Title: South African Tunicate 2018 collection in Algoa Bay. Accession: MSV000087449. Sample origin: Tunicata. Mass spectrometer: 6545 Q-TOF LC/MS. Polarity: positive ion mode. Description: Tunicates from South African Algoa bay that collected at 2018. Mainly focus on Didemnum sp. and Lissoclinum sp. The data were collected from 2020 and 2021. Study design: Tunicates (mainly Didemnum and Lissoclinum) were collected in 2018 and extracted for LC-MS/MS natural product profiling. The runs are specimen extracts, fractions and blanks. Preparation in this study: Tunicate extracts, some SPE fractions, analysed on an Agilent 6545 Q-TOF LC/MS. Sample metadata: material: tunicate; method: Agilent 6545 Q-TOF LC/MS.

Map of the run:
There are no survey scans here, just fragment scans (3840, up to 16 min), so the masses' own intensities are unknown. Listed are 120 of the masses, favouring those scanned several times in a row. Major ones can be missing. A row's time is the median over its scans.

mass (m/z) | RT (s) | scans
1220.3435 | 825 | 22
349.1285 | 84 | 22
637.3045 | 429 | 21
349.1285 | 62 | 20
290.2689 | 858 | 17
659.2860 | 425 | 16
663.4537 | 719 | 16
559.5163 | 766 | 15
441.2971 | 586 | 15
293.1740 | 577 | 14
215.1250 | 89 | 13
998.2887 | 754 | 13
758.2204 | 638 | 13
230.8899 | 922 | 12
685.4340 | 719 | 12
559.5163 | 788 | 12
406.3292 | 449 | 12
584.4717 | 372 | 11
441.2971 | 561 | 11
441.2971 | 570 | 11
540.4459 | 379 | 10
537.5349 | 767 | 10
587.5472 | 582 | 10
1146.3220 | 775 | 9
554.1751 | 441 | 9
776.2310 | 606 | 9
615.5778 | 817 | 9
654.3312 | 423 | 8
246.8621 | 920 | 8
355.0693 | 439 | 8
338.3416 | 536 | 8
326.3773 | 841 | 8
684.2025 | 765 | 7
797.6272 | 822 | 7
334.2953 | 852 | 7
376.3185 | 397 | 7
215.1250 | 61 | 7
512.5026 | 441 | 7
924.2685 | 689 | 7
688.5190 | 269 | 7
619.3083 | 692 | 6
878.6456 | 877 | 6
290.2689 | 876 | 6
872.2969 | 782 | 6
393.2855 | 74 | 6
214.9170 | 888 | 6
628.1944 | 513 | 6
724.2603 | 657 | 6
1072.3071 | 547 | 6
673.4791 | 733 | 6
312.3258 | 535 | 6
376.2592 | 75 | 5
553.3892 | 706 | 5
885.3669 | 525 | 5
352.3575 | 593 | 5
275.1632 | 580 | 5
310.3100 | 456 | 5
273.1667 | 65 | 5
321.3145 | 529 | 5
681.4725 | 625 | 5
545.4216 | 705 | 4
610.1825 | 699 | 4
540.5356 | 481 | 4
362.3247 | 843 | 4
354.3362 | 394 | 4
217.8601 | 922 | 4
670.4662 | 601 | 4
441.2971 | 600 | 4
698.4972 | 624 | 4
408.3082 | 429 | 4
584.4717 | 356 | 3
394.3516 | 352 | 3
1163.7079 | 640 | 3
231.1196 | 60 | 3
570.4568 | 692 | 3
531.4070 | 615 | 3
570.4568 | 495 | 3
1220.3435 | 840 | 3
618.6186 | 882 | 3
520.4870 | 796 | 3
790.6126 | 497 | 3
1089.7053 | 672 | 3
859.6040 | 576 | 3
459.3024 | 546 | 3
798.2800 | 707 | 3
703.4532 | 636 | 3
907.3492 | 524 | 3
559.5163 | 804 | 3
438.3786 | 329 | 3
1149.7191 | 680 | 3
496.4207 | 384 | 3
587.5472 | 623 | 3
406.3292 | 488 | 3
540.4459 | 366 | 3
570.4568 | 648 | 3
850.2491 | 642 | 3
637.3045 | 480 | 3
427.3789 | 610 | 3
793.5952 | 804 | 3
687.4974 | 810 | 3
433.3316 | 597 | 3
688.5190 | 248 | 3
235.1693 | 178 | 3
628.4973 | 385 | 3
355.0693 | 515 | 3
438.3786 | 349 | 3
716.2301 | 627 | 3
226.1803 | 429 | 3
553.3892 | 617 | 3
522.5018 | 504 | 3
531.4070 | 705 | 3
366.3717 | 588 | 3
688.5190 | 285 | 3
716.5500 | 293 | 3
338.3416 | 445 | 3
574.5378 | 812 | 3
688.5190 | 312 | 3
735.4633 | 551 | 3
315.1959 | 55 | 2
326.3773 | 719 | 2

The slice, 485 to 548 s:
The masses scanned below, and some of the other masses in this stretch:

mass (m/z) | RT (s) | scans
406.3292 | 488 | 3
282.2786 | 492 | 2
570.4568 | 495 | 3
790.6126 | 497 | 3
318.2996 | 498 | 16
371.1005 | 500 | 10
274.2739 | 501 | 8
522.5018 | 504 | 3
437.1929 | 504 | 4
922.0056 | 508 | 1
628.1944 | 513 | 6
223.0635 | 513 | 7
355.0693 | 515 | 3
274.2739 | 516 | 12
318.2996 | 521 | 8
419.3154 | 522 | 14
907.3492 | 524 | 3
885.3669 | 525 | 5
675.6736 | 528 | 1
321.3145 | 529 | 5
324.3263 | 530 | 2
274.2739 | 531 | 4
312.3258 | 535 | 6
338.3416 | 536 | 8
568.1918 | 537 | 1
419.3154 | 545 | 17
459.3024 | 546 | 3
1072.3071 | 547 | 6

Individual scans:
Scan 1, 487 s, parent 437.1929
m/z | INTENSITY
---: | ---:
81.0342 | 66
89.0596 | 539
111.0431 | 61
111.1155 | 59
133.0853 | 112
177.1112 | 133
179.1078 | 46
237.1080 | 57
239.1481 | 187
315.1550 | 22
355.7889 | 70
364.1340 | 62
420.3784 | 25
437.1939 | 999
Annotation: Ion formula probably C24H30NaO6+. A better scan would help confirm this. Confidence 0.82.
Annotated peaks: 81.0342: C5H5O+ | 111.0431: C6H7O2+ | 239.1481: C10H23O6+ | 315.1550: C17H24NaO4+ | 437.1939: C24H30NaO6+ precursor

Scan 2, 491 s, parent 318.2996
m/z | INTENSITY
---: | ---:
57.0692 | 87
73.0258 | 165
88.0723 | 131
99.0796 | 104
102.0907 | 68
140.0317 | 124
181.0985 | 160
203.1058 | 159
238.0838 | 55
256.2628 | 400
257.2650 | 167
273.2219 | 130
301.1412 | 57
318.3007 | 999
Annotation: Ion formula probably C18H40NO3+.

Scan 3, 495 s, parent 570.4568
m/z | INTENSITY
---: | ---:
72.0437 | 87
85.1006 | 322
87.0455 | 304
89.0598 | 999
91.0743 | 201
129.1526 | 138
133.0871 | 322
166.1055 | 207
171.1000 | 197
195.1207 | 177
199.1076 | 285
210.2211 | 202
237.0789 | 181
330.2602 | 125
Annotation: Ion formula probably C29H64NO9+.

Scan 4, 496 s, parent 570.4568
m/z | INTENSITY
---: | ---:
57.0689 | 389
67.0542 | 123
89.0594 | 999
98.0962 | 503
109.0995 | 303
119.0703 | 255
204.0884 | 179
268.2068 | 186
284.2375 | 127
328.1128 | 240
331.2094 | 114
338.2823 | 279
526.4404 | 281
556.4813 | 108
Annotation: Small ions: 119.0703 C5H11O3+, 98.0962 C6H12N+, 89.0594 C4H9O2+, 67.0542 C5H7+, 57.0689 C4H9+. Often a marker: 89.0594 (polyethylene glycol unit); isomers are possible. No formula scored well. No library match.

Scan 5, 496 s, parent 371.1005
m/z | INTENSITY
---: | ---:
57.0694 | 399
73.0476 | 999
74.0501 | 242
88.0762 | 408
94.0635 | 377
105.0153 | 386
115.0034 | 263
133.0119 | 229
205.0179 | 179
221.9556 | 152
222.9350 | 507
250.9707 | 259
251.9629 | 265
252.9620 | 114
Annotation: Small ions: 115.0034 C4H3O4+, 88.0762 C4H10NO+, 57.0694 C4H9+. No formula scored well. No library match.

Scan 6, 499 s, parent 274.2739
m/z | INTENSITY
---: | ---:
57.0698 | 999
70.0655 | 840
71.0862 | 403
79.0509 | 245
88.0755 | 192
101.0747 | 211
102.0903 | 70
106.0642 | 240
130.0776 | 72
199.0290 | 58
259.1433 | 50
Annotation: The ion is C16H36NO2+. Confidence 0.99.
Annotated peaks: 57.0698: C4H9+ | 71.0862: C5H11+

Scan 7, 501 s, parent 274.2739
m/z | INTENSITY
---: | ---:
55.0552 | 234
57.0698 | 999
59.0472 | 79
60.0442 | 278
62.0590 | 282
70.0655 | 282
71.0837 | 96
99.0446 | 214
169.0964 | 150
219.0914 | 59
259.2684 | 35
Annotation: Ion C16H36NO2+, likely [M+H]+ of C16H35NO2; structure open. Confidence 0.94. Class: Organonitrogen compounds.
Annotated peaks: 57.0698: C4H9+ | 60.0442: C2H6NO+ | 62.0590: C2H8NO+ | 70.0655: C4H8N+
Ranked candidates for C16H35NO2 [M+H]+: Lauryldiethanolamine, CCCCCCCCCCCCN(CCO)CCO, p=0.44 | other, p=0.56

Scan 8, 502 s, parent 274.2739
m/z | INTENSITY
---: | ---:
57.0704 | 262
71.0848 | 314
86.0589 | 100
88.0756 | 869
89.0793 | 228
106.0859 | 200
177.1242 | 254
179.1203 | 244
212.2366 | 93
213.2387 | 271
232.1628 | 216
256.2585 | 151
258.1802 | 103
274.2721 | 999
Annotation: Ion C16H36NO2+, likely [M+H]+ of C16H35NO2; structure open. Confidence 0.94.
Annotated peaks: 57.0704: C4H9+ | 71.0848: C5H11+ | 88.0756: C4H10NO+ | 106.0859: C4H12NO2+ | 212.2366: C14H30N+ (C2H6O2 lost) | 274.2721: C16H36NO2+ precursor
Ranked candidates: Lauryldiethanolamine, CCCCCCCCCCCCN(CCO)CCO as [M+H]+, p=0.44 | Palmitic acid, CCCCCCCCCCCCCCCC(=O)O as [M+NH4]+, p=0.16 | Methyl pentadecanoate, CCCCCCCCCCCCCCC(=O)OC as [M+NH4]+, p=0.03 | other, p=0.37

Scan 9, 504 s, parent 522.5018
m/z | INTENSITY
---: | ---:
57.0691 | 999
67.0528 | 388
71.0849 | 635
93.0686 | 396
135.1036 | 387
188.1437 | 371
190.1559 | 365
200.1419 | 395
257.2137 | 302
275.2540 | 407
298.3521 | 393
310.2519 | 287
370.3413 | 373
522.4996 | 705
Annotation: Small ions: 71.0849 C5H11+, 57.0691 C4H9+. No formula scored well. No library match.

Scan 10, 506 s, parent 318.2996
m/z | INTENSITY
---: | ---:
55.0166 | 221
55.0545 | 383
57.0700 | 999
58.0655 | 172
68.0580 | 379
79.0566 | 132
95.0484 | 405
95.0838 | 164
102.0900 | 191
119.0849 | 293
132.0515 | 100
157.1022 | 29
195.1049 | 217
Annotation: The ion is C18H40NO3+. Confidence 0.95.
Annotated peaks: 55.0545: C4H7+ | 57.0700: C4H9+ | 58.0655: C3H8N+ | 95.0484: C6H7O+ | 119.0849: C9H11+
Ranked candidates for C18H36O3 [M+NH4]+: 2-hydroxyoctadecanoate, CCCCCCCCCCCCCCCCC(O)C(=O)O, p=0.29 | other, p=0.71

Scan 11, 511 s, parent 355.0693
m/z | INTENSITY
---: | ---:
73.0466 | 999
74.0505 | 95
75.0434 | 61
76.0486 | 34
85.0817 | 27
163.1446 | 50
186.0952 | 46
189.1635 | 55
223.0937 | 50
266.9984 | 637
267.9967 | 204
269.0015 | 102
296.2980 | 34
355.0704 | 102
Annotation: Likely siloxane background ion. Confidence 0.95.

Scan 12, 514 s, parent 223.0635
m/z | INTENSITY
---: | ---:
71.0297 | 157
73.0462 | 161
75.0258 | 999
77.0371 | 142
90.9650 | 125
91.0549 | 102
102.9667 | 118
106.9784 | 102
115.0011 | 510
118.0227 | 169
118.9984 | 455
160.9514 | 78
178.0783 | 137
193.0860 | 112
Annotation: Likely Trithioacetone, CC1(C)SC(C)(C)SC(C)(C)S1 (C9H18S3, [M+H]+). Confidence 0.74.
Annotated peaks: 75.0258: C3H7S+ | 91.0549: C7H7+ | 102.9667: C3H3S2+ | 118.9984: C4H7S2+
Ranked candidates for C9H18S3 [M+H]+: Trithioacetone, CC1(C)SC(C)(C)SC(C)(C)S1, p=0.74 | other, p=0.26

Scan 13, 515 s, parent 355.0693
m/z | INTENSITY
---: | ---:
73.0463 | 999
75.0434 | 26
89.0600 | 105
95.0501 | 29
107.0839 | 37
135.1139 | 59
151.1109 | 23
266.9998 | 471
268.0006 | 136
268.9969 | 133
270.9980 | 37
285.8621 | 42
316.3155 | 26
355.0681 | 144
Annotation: Likely siloxane background ion. Confidence 0.95.

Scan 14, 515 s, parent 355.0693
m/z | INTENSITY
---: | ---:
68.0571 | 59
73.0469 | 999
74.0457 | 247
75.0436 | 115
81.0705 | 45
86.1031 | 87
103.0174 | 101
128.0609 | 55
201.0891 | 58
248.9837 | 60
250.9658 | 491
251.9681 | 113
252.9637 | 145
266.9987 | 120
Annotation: Likely siloxane background ion. Confidence 0.95.

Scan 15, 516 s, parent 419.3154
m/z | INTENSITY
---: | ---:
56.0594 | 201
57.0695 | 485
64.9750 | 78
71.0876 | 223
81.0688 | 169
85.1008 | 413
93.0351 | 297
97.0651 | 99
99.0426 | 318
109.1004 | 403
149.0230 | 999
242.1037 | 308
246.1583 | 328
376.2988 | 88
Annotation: Ion C26H43O4+, likely [M+H]+ of C26H42O4; structure open. Confidence 0.90. Class: Benzene and substituted derivatives.
Annotated peaks: 57.0695: C4H9+ | 85.1008: C6H13+ | 97.0651: C6H9O+ | 109.1004: C8H13+ | 149.0230: C8H5O3+

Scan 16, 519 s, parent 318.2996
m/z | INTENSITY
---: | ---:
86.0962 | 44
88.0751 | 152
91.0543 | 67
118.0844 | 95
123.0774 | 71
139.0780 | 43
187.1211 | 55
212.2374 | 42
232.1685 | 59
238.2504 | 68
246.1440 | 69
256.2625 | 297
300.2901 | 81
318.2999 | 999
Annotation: The ion is C18H40NO3+. Confidence 0.95.
Annotated peaks: 86.0962: C5H12N+ | 88.0751: C4H10NO+ | 91.0543: C7H7+ | 212.2374: C14H30N+ | 256.2625: C16H34NO+ (C2H6O2 lost) | 300.2901: C18H38NO2+ (H2O lost) | 318.2999: C18H40NO3+ precursor

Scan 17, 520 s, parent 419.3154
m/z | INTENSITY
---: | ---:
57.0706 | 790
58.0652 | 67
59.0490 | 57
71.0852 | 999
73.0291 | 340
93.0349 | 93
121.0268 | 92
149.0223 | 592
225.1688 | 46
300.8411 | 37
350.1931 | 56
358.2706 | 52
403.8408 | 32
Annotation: Level 3: C26H42O4 | [M+H]+ | Diisononyl phthalate or isomer | CC(C)CCCCCCOC(=O)c1ccccc1C(=O)OCCCCCCC(C)C. Belongs to Benzenoids / Benzene and substituted derivatives.
Annotated peaks: 57.0706: C4H9+ | 71.0852: C5H11+ | 149.0223: C8H5O3+

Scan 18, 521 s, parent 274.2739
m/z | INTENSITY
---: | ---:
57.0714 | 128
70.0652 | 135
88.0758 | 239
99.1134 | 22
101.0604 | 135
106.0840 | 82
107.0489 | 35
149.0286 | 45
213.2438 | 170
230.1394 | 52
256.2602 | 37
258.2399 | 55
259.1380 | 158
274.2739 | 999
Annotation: The ion is C16H36NO2+. Confidence 0.98.
Annotated peaks: 70.0652: C4H8N+ | 88.0758: C4H10NO+ | 101.0604: C5H9O2+ | 274.2739: C16H36NO2+ precursor

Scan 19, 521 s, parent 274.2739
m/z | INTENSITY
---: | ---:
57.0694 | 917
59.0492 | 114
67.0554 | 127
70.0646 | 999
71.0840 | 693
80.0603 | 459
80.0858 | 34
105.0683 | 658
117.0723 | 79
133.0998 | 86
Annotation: Ion C16H36NO2+, likely [M+H]+ of C16H35NO2; structure open. Confidence 0.97. Class: Fatty Acyls.
Annotated peaks: 57.0694: C4H9+ | 59.0492: C3H7O+ | 70.0646: C4H8N+
Ranked candidates: Lauryldiethanolamine, CCCCCCCCCCCCN(CCO)CCO as [M+H]+, p=0.45 | Ethyl myristate, CCCCCCCCCCCCCC(=O)OCC as [M+NH4]+, p=0.18 | Octyl octanoate, CCCCCCCCOC(=O)CCCCCCC as [M+NH4]+, p=0.16 | Butyl laurate, CCCCCCCCCCCC(=O)OCCCC as [M+NH4]+, p=0.05 | other, p=0.16

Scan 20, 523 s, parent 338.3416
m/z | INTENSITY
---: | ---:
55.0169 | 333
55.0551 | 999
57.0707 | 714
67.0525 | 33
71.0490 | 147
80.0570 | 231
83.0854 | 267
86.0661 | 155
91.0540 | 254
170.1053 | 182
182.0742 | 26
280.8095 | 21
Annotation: Ion formula probably C22H44NO+. Confidence 0.71.
Annotated peaks: 55.0169: C3H3O+ | 55.0551: C4H7+ | 57.0707: C4H9+ | 71.0490: C4H7O+ | 83.0854: C6H11+ | 91.0540: C7H7+

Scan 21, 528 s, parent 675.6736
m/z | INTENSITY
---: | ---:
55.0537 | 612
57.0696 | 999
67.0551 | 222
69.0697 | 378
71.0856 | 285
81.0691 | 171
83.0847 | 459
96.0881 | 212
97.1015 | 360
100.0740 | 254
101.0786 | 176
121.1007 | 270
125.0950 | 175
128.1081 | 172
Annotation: The ion is C44H87N2O2+. Confidence 1.00.
Annotated peaks: 55.0537: C4H7+ | 57.0696: C4H9+ | 67.0551: C5H7+ | 69.0697: C5H9+ | 71.0856: C5H11+ | 81.0691: C6H9+ | 83.0847: C6H11+ | 97.1015: C7H13+ | 121.1007: C9H13+

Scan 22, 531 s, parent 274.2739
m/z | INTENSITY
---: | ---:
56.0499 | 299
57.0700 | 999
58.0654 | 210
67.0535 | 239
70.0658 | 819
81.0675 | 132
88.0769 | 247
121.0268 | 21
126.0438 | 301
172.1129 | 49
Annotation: The ion is C16H36NO2+. Confidence 0.98.
Annotated peaks: 57.0700: C4H9+ | 67.0535: C5H7+

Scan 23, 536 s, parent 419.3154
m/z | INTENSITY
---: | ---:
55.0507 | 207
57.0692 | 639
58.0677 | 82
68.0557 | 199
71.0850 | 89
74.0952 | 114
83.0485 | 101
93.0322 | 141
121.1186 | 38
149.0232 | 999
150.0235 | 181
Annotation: Ion C26H43O4+, likely [M+H]+ of C26H42O4; structure open. Confidence 0.95. Class: Benzene and substituted derivatives.
Annotated peaks: 57.0692: C4H9+ | 71.0850: C5H11+ | 83.0485: C5H7O+ | 149.0232: C8H5O3+

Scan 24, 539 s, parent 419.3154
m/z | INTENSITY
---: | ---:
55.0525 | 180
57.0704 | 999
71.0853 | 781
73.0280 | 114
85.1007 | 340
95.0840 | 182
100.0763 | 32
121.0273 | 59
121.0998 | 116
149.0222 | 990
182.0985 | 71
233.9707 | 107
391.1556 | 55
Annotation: Ion C26H43O4+, likely [M+H]+ of C26H42O4; structure open. Confidence 0.79. Class: Benzene and substituted derivatives. A better scan would help confirm this.
Annotated peaks: 57.0704: C4H9+ | 71.0853: C5H11+ | 73.0280: C3H5O2+ | 85.1007: C6H13+
Ranked candidates for C26H42O4 [M+H]+: Diisononyl phthalate, CC(C)CCCCCCOC(=O)c1ccccc1C(=O)OCCCCCCC(C)C, p=0.24 | Bis(3,5,5-trimethylhexyl) phthalate, CC(CCOC(=O)c1ccccc1C(=O)OCCC(C)CC(C)(C)C)CC(C)(C)C, p=0.04 | bis(2,3-dimethylheptan-2-yl) benzene-1,2-dicarboxylate, CCCCC(C)C(C)(C)OC(=O)c1ccccc1C(=O)OC(C)(C)C(C)CCCC, p=0.03 | CC(C)CCCCCCCOC(=O)c1ccccc1C(=O)OCCCCCC(C)C, p=0.03 | other, p=0.66

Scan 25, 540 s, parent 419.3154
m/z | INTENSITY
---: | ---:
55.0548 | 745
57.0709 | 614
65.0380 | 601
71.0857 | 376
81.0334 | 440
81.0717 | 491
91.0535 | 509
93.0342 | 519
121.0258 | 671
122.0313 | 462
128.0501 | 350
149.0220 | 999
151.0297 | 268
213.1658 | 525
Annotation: Ion C26H43O4+, likely [M+H]+ of C26H42O4; structure open.

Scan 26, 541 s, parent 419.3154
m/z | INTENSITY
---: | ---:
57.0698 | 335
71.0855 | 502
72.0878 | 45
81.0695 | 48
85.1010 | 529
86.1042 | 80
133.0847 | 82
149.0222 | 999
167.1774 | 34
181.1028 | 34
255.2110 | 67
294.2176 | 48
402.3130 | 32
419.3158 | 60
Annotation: Small ions: 85.1010 C6H13+, 71.0855 C5H11+, 57.0698 C4H9+. No formula scored well. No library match.

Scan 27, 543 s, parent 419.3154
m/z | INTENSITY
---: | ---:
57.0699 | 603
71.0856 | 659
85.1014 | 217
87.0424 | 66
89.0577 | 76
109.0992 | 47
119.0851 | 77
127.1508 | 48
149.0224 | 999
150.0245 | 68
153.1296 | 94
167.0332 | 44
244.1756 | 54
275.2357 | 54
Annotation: Formula candidates: C26H43O4+ 0.85. If C26H43O4+: peaks explained: 275.2357 C19H31O+, 167.0332 C8H7O4+, 149.0224 C8H5O3+, 119.0851 C9H11+, 85.1014 C6H13+, 71.0856 C5H11+, 57.0699 C4H9+. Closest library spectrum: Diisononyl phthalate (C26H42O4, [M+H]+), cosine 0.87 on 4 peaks; too weak to name it. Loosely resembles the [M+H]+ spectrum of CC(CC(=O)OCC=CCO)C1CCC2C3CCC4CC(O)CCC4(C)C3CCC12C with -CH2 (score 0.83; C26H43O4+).

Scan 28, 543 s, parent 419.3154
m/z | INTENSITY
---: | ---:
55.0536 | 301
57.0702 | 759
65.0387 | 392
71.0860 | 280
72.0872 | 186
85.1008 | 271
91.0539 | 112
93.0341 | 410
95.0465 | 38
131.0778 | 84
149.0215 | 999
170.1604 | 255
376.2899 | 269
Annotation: Tentatively Diisononyl phthalate, CC(C)CCCCCCOC(=O)c1ccccc1C(=O)OCCCCCCC(C)C or a related isomer (C26H42O4, [M+H]+). Confidence 0.56. Class: Benzene and substituted derivatives.
Annotated peaks: 55.0536: C4H7+ | 57.0702: C4H9+ | 65.0387: C5H5+ | 71.0860: C5H11+ | 85.1008: C6H13+ | 91.0539: C7H7+ | 93.0341: C6H5O+

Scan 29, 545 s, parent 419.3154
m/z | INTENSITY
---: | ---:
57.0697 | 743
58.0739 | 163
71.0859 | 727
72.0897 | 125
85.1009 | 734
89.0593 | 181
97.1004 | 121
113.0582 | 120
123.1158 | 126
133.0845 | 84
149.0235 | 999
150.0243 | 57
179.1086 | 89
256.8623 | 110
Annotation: Formula candidates: C26H43O4+ 0.83. Top candidate: [M+H]+ of C26H42O4. If C26H43O4+: peaks explained: 149.0235 C8H5O3+, 123.1158 C9H15+, 97.1004 C7H13+, 85.1009 C6H13+, 71.0859 C5H11+, 57.0697 C4H9+. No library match.

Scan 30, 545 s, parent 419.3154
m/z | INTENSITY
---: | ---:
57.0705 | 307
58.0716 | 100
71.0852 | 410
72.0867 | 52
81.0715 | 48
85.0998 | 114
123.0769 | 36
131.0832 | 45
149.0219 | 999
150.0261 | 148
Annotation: The ion is C26H43O4+. A better scan would help confirm this.

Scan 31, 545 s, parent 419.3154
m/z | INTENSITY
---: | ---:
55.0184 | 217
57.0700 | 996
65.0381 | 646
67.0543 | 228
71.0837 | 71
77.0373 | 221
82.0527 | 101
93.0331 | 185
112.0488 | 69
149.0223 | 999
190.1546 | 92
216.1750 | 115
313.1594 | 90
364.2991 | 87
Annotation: Ion C26H43O4+, likely [M+H]+ of C26H42O4; structure open. Confidence 0.78. Class: Benzene and substituted derivatives. A better scan would help confirm this.
Annotated peaks: 55.0184: C3H3O+ | 57.0700: C4H9+ | 65.0381: C5H5+ | 67.0543: C5H7+ | 93.0331: C6H5O+ | 149.0223: C8H5O3+
Ranked candidates for C26H42O4 [M+H]+: Diisononyl phthalate, CC(C)CCCCCCOC(=O)c1ccccc1C(=O)OCCCCCCC(C)C, p=0.10 | Maxacalcitol, C=C1C(=CC=C2CCCC3(C)C2CCC3C(C)OCCC(C)(C)O)CC(O)CC1O, p=0.04 | Octyl decyl phthalate, CCCCCCCCCCOC(=O)c1ccccc1C(=O)OCCCCCCCC, p=0.03 | other, p=0.83

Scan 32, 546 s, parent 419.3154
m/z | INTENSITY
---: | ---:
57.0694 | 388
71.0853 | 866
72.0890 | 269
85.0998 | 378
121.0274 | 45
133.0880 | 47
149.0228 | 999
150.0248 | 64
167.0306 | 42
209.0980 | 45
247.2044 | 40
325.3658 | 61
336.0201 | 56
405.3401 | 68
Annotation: Ion C26H43O4+, likely [M+H]+ of C26H42O4; structure open. Confidence 0.76. Class: Benzene and substituted derivatives. A better scan would help confirm this.
Annotated peaks: 57.0694: C4H9+ | 71.0853: C5H11+ | 121.0274: C7H5O2+ | 149.0228: C8H5O3+ | 247.2044: C17H27O+
Ranked candidates for C26H42O4 [M+H]+: Diisononyl phthalate, CC(C)CCCCCCOC(=O)c1ccccc1C(=O)OCCCCCCC(C)C, p=0.27 | Octyl decyl phthalate, CCCCCCCCCCOC(=O)c1ccccc1C(=O)OCCCCCCCC, p=0.04 | other, p=0.69

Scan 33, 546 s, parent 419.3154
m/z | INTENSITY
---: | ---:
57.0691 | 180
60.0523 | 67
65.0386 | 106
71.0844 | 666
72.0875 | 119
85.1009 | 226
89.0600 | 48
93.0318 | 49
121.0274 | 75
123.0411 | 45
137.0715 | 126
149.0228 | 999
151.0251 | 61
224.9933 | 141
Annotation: Tentatively Diisononyl phthalate, CC(C)CCCCCCOC(=O)c1ccccc1C(=O)OCCCCCCC(C)C or a related isomer (C26H42O4, [M+H]+). Confidence 0.57. Class: Benzene and substituted derivatives. A better scan would help confirm this.
Annotated peaks: 57.0691: C4H9+ | 65.0386: C5H5+ | 85.1009: C6H13+ | 121.0274: C7H5O2+ | 149.0228: C8H5O3+
Ranked candidates for C26H42O4 [M+H]+: Diisononyl phthalate, CC(C)CCCCCCOC(=O)c1ccccc1C(=O)OCCCCCCC(C)C, p=0.13 | Dinonyl phthalate, CCCCCCCCCOC(=O)c1ccccc1C(=O)OCCCCCCCCC, p=0.04 | CC(C)CCCCCCCOC(=O)c1ccccc1C(=O)OCCCCCC(C)C, p=0.03 | bis(2,6-dimethylheptyl) benzene-1,2-dicarboxylate, CC(C)CCCC(C)COC(=O)c1ccccc1C(=O)OCC(C)CCCC(C)C, p=0.03 | other, p=0.77

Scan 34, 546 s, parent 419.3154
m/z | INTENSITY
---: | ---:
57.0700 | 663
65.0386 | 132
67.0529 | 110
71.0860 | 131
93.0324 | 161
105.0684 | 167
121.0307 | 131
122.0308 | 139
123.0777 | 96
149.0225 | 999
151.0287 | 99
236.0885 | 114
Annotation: Ion C26H43O4+, likely [M+H]+ of C26H42O4; structure open. Confidence 0.76. Class: Benzene and substituted derivatives. A better scan would help confirm this.
Annotated peaks: 57.0700: C4H9+ | 65.0386: C5H5+ | 71.0860: C5H11+ | 149.0225: C8H5O3+
Ranked candidates for C26H42O4 [M+H]+: Diisononyl phthalate, CC(C)CCCCCCOC(=O)c1ccccc1C(=O)OCCCCCCC(C)C, p=0.13 | Maxacalcitol, C=C1C(=CC=C2CCCC3(C)C2CCC3C(C)OCCC(C)(C)O)CC(O)CC1O, p=0.07 | CCCC(C)(C)CCCOC(=O)c1ccccc1C(=O)OCCCC(C)CC(C)C, p=0.03 | Octyl decyl phthalate, CCCCCCCCCCOC(=O)c1ccccc1C(=O)OCCCCCCCC, p=0.03 | other, p=0.74

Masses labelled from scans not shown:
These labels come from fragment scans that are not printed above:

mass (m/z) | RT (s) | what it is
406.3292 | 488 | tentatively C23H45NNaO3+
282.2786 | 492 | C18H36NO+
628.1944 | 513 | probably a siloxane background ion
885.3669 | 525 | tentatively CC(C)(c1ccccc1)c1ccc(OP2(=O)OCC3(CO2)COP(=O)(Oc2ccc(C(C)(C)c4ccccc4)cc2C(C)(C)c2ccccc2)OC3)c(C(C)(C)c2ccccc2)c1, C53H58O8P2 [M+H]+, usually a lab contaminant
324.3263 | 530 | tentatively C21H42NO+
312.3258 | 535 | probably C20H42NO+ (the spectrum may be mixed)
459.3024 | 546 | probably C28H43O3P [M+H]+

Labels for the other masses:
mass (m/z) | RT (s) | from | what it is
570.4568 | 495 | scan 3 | tentatively C29H64NO9+
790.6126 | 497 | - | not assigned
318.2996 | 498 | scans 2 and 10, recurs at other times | tentatively C18H40NO3+ (perhaps background, or a peak's tail)
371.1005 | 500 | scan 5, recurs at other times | not assigned (perhaps background, or a peak's tail)
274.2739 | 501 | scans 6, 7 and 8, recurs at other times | probably C16H35NO2 [M+H]+ (perhaps background, or a peak's tail)
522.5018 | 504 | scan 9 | not assigned
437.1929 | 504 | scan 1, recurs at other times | tentatively C24H30NaO6+ (perhaps background, or a peak's tail)
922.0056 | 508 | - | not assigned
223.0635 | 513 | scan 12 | likely Trithioacetone, C9H18S3 [M+H]+
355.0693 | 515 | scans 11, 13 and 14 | probably a siloxane background ion
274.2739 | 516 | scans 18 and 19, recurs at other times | probably C16H35NO2 [M+H]+ (perhaps background, or a peak's tail)
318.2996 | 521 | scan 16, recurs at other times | C18H40NO3+ (perhaps background, or a peak's tail)
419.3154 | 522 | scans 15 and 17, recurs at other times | tentatively Diisononyl phthalate or an isomer, C26H42O4 [M+H]+, usually a lab contaminant (perhaps background, or a peak's tail)
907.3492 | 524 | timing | probably [M+Na]+ of the molecule that gives 885.3669 (C53H58O8P2), usually a lab contaminant
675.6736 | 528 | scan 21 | C44H87N2O2+
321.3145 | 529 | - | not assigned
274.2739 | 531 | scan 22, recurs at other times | C16H36NO2+ (perhaps background, or a peak's tail)
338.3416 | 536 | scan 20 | tentatively C22H44NO+
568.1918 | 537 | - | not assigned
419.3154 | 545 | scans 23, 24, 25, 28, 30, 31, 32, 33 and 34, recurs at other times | tentatively Diisononyl phthalate or an isomer, C26H42O4 [M+H]+, usually a lab contaminant (perhaps background, or a peak's tail)
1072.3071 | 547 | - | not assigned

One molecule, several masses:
- At 525 s, 2 masses probably come from one molecule, tentatively CC(C)(c1ccccc1)c1ccc(OP2(=O)OCC3(CO2)COP(=O)(Oc2ccc(C(C)(C)c4ccccc4)cc2C(C)(C)c2ccccc2)OC3)c(C(C)(C)c2ccccc2)c1 (C53H58O8P2), usually a lab contaminant: 885.3669 [M+H]+ and 907.3492 [M+Na]+.